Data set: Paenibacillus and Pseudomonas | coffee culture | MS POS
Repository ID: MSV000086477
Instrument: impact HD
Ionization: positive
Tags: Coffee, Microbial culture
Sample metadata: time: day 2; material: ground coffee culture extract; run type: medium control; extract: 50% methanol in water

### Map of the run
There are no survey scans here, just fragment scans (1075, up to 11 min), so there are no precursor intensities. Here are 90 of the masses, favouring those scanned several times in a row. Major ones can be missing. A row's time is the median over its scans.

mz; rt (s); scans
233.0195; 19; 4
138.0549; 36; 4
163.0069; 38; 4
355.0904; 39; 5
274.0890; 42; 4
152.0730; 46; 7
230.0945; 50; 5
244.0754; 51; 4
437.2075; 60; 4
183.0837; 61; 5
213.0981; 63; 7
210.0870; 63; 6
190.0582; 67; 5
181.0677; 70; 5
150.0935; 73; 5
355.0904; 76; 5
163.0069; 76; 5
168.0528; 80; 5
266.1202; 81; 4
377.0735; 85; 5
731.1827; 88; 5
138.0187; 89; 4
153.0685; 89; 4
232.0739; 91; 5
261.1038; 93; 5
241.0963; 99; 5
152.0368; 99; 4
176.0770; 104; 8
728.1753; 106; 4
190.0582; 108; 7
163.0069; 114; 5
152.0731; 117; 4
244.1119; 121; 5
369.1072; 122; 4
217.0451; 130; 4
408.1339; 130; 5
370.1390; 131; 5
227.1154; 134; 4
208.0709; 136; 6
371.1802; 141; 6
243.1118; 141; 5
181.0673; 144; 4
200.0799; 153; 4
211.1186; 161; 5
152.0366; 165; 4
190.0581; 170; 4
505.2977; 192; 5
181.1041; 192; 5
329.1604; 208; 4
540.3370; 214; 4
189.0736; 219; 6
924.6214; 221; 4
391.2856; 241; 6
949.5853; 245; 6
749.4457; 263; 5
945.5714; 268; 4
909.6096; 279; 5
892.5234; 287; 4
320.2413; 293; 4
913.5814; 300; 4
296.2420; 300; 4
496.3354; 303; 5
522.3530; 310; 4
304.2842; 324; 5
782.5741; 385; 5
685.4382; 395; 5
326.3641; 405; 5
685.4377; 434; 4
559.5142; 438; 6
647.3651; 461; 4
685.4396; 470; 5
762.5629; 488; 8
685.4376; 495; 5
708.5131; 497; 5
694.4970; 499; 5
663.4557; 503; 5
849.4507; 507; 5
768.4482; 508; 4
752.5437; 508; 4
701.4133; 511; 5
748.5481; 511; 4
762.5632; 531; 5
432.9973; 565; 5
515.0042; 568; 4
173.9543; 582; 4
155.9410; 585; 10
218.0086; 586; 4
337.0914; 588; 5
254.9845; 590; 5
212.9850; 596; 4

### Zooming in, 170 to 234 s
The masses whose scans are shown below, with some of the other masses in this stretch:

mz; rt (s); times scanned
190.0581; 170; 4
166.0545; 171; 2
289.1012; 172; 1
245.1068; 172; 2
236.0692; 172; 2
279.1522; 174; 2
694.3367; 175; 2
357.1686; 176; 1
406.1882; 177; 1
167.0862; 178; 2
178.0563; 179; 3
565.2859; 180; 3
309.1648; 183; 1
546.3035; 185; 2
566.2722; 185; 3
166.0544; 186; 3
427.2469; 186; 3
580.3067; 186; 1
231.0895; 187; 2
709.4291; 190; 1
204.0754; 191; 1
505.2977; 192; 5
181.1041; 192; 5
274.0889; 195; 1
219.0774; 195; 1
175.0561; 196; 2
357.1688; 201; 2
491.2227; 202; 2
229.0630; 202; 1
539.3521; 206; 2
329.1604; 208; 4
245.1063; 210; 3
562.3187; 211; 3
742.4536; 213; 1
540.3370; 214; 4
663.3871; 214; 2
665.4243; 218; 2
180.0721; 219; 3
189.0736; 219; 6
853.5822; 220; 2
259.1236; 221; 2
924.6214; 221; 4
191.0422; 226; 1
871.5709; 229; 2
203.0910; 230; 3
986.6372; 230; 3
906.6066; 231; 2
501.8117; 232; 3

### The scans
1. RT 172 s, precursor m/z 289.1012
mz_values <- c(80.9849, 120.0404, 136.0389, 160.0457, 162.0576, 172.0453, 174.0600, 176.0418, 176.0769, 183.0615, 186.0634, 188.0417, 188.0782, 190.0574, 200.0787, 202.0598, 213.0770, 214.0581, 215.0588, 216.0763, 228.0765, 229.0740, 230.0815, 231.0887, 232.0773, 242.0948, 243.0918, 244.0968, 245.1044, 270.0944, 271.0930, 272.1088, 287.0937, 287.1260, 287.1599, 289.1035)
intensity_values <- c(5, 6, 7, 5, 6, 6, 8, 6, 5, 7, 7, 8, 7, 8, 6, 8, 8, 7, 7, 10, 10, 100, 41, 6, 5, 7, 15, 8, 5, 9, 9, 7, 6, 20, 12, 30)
Ranked ion formulas (unconfirmed): C15H14FN2O3+, score 0.48.

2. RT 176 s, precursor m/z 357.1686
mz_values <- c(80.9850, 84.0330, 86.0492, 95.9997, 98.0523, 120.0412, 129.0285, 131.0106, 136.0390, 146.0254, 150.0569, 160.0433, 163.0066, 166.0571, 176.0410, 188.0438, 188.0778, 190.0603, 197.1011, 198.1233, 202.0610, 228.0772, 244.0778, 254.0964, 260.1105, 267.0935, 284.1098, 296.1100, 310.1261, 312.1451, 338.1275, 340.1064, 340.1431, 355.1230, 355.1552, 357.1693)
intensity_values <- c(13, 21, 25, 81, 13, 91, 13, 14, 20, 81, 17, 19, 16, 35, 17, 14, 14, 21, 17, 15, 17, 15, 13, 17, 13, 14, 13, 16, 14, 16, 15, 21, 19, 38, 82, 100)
Mass differences fit CH3NO to 312.1451.

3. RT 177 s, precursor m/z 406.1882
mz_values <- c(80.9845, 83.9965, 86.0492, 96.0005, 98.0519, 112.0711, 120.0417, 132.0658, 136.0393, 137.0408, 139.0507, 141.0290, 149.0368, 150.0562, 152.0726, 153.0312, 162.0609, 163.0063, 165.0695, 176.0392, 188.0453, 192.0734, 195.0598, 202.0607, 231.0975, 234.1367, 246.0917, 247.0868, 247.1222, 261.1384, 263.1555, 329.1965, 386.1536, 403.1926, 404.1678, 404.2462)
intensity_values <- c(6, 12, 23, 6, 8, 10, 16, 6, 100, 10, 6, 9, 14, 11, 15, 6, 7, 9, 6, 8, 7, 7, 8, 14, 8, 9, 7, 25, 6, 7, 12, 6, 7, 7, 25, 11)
By mass alone: 141.0290 C5H5N2O3+, 132.0658 C5H10NO3+.

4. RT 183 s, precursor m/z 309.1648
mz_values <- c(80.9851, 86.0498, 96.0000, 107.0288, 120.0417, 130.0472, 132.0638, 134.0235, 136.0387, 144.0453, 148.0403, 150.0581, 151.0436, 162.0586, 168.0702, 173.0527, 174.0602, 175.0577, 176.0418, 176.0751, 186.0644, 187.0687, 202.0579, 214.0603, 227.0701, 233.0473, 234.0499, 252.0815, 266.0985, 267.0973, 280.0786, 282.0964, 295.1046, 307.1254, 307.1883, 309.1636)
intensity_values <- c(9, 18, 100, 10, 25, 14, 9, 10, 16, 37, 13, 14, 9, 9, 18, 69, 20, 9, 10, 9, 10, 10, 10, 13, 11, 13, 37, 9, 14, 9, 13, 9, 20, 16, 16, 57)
Likely calcium adduct ion: CaC10H29N4O2S+. Estimated probability 0.59.

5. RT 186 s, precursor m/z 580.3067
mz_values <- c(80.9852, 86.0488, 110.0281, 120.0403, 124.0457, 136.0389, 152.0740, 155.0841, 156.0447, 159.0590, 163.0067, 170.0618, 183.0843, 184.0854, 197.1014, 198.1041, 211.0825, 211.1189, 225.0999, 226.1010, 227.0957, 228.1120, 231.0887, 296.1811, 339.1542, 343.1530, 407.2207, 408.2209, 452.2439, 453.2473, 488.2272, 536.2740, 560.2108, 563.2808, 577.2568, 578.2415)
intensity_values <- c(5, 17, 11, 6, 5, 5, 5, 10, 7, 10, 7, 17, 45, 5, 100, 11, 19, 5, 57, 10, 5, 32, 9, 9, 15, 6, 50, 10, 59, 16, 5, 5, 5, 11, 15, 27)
Mass differences fit NH3 to 563.2808. Ranked ion formulas (unconfirmed): C29H46N3O7S+, score 0.28.

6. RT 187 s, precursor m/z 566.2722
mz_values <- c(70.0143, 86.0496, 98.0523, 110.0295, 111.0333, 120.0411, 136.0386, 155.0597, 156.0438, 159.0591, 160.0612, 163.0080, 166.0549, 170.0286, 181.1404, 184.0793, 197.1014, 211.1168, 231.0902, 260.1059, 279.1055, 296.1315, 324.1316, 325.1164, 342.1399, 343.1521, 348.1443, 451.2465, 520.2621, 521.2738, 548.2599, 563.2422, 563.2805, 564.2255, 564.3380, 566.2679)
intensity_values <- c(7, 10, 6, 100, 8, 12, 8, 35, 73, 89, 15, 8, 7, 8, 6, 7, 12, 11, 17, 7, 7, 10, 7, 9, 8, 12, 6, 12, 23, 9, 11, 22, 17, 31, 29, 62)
Mass differences fit H2O to 548.2599, CH2O2 to 520.2621.

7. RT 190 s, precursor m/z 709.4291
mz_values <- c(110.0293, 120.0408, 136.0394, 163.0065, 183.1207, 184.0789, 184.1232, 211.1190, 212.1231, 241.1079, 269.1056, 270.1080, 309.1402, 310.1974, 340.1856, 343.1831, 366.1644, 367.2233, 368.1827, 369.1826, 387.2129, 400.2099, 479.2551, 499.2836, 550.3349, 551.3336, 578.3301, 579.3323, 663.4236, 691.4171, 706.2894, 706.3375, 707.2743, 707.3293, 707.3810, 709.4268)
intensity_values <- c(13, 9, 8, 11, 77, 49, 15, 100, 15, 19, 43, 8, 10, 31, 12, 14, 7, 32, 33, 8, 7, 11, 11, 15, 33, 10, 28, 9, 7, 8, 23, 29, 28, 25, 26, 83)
Unknown.

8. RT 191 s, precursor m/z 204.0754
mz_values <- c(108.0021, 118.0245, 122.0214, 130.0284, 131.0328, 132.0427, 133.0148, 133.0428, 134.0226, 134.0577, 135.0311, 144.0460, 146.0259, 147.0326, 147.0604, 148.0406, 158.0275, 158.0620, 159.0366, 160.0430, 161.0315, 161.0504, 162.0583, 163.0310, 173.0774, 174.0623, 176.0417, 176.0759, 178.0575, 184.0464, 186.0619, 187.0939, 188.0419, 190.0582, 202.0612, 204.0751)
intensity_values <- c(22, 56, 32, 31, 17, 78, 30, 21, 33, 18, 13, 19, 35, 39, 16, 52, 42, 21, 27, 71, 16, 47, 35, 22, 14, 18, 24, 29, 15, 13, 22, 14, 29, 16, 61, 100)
Likely calcium adduct ion: CaC7H18NOS+. Estimated probability 0.52.

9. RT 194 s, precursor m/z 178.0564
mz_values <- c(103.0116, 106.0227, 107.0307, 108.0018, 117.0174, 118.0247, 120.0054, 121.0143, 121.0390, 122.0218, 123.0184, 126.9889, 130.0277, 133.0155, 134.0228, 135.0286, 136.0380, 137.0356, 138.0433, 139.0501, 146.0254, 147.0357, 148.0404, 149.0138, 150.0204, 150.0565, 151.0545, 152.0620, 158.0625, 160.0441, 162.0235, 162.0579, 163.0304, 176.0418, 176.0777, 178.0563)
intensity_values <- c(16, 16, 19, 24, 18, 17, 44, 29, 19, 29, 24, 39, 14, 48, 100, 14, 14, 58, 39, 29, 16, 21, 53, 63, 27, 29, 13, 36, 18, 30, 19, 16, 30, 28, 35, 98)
Mass differences fit H2O to 160.0441.

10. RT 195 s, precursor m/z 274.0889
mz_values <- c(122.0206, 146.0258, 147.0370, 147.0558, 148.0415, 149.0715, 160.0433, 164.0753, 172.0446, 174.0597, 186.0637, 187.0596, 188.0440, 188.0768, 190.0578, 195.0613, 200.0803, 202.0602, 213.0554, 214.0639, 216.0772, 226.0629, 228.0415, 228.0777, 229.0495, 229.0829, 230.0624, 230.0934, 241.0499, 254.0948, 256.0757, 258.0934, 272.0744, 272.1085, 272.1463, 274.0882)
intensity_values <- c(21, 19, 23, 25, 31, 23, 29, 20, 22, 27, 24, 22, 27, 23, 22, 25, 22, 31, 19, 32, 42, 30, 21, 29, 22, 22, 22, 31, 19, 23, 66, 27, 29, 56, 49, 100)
Fragments: 256.0757 C15H11FNO2+, 195.0613 C14H8F+, 148.0415 C5H7FNO3+. Ion formula probably C15H13FNO3+. Much of the strong signal is not assigned to this ion.

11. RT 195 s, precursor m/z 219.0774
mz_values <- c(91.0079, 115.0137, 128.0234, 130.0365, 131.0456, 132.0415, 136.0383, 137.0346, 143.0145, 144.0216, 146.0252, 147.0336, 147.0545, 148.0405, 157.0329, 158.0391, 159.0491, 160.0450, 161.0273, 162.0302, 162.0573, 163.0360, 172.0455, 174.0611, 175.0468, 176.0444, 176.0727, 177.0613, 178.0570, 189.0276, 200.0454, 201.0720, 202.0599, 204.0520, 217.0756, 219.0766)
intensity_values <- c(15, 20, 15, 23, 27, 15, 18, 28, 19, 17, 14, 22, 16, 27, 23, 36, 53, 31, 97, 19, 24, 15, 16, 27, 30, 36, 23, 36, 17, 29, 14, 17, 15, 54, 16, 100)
Ion formula probably C11H11N2O3+. This spectrum alone may not be enough to confirm it. Much of the strong signal is not assigned to this ion.

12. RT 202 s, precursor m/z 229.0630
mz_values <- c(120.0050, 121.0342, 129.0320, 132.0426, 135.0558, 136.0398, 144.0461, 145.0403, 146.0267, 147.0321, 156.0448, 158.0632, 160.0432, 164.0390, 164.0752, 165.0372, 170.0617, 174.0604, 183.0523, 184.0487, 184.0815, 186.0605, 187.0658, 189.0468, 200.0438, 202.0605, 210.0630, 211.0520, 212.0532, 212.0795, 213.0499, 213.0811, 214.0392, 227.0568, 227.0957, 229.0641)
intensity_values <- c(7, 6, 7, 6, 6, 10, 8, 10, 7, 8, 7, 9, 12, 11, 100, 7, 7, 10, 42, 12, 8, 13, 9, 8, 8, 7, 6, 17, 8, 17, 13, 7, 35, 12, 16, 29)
Mass differences fit H2O to 211.0520. Ion formula probably C12H9N2O3+. This scan alone may not settle the call. Much of the strong signal is not assigned to this ion.

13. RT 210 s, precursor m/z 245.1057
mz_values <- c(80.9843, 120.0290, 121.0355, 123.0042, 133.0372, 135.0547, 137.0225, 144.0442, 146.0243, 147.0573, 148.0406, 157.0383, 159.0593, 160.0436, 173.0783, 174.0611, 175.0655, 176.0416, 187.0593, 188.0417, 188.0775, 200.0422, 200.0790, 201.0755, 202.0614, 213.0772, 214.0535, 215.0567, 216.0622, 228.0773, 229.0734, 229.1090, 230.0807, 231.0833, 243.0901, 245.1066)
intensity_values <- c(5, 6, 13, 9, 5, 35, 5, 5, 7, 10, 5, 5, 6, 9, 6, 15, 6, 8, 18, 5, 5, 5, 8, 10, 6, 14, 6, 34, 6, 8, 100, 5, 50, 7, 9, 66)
Ranked ion formulas (unconfirmed): C12H13N4O2+, score 0.47; C11H18ClN2O2+, score 0.18.

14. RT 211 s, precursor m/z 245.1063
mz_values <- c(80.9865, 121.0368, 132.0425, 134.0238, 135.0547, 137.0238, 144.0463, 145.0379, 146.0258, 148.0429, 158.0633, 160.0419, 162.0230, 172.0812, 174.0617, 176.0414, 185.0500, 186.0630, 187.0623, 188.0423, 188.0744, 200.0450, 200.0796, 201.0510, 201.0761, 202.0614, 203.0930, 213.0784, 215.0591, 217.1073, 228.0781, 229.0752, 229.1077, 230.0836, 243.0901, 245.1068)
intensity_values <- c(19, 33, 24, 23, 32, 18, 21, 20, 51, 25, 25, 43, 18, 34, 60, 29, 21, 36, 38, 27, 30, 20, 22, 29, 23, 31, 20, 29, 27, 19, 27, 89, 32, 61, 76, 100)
Mass differences fit NH3 to 228.0781, CH4O to 213.0784. Ranked ion formulas (unconfirmed): C9H17N4O2S+, score 0.19.

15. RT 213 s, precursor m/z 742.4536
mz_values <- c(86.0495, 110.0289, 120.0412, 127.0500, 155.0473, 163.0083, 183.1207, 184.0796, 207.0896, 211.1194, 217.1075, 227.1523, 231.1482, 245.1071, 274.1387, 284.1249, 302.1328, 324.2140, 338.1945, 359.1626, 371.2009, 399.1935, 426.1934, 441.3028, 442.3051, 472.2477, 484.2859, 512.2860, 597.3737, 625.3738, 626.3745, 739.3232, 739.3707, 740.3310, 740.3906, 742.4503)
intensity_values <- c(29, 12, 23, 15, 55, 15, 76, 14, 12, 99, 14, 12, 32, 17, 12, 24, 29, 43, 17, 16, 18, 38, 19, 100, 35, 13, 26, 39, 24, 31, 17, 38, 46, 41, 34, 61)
Ion formula probably C38H60N7O8+. This spectrum alone may not be enough to confirm it. Estimated probability 0.52.
Possible structures for C38H59N7O8 [M+H]+ (probability):
CCC(C)C(NC(=O)C(NC(=O)C1CCCN1C(=O)C(Cc1ccccc1)NC(=O)C1CCCN1C(=O)CN)C(C)CC)C(=O)NC(C(=O)O)C(C)C, p=0.11
CCC(C)C(NC(=O)C1CCCN1C(=O)C(Cc1ccccc1)NC(=O)C1CCCN1C(=O)CN)C(=O)NC(CC(C)C)C(=O)NC(C(=O)O)C(C)C, p=0.06
something else, p=0.83

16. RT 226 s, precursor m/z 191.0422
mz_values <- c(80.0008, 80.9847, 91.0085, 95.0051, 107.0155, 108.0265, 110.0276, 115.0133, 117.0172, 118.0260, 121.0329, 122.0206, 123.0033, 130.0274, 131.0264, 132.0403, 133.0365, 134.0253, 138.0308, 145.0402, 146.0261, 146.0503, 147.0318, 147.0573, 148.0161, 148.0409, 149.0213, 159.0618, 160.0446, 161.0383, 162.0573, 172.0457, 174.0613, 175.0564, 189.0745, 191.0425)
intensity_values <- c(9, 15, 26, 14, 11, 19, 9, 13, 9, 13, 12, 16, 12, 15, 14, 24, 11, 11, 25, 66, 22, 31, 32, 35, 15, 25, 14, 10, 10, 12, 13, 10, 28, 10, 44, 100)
Likely calcium adduct ion: CaC6H15O2S+. Estimated probability 0.55.

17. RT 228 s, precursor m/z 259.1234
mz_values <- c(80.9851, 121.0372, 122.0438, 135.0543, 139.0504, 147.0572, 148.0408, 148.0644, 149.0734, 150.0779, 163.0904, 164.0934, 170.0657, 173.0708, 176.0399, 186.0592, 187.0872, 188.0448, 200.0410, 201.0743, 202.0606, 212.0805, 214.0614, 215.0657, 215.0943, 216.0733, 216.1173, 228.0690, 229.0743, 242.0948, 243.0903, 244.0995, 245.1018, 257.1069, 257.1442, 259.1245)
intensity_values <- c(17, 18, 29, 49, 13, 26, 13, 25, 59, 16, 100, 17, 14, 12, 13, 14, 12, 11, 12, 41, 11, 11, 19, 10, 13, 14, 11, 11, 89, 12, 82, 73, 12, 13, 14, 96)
Mass differences fit NH3 to 242.0948, HNCO to 216.1173. Ranked ion formulas (unconfirmed): C10H19N4O2S+, score 0.67. The first would be C10H18N4O2S as [M+H]+.

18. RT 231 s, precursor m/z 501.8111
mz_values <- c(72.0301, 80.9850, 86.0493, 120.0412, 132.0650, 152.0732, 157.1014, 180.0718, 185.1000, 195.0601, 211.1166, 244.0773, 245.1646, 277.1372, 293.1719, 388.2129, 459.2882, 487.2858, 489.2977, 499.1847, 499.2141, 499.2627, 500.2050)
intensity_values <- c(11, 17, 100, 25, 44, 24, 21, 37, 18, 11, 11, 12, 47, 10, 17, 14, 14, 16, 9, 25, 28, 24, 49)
By mass alone: 157.1014 C12H13+, 132.0650 C5H10NO3+.

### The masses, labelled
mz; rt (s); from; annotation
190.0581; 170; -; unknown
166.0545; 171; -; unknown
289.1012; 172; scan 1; unknown
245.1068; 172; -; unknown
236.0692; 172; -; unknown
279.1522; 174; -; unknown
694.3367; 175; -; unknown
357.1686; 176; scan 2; unknown
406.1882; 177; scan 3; unknown
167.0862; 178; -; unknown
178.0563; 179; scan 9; unknown
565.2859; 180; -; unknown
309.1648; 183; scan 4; probably a calcium adduct ion
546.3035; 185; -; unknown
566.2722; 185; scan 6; unknown
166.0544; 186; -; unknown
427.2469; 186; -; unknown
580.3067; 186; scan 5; unknown
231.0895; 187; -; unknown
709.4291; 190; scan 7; unknown
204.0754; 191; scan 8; probably a calcium adduct ion
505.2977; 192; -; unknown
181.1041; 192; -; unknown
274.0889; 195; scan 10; tentatively C15H13FNO3+ (the spectrum may be mixed)
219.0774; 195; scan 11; tentatively C11H11N2O3+ (the spectrum may be mixed)
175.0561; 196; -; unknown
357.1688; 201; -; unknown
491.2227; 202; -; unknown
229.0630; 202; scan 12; tentatively C12H9N2O3+ (the spectrum may be mixed)
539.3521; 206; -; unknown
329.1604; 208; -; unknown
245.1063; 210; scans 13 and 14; unknown
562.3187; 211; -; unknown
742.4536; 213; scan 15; tentatively C38H60N7O8+
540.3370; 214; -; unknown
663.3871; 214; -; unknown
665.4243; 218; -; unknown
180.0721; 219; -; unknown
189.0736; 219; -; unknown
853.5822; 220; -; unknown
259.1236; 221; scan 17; unknown
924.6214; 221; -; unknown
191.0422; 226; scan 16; probably a calcium adduct ion
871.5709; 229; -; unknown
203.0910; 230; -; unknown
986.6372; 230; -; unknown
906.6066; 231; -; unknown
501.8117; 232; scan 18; unknown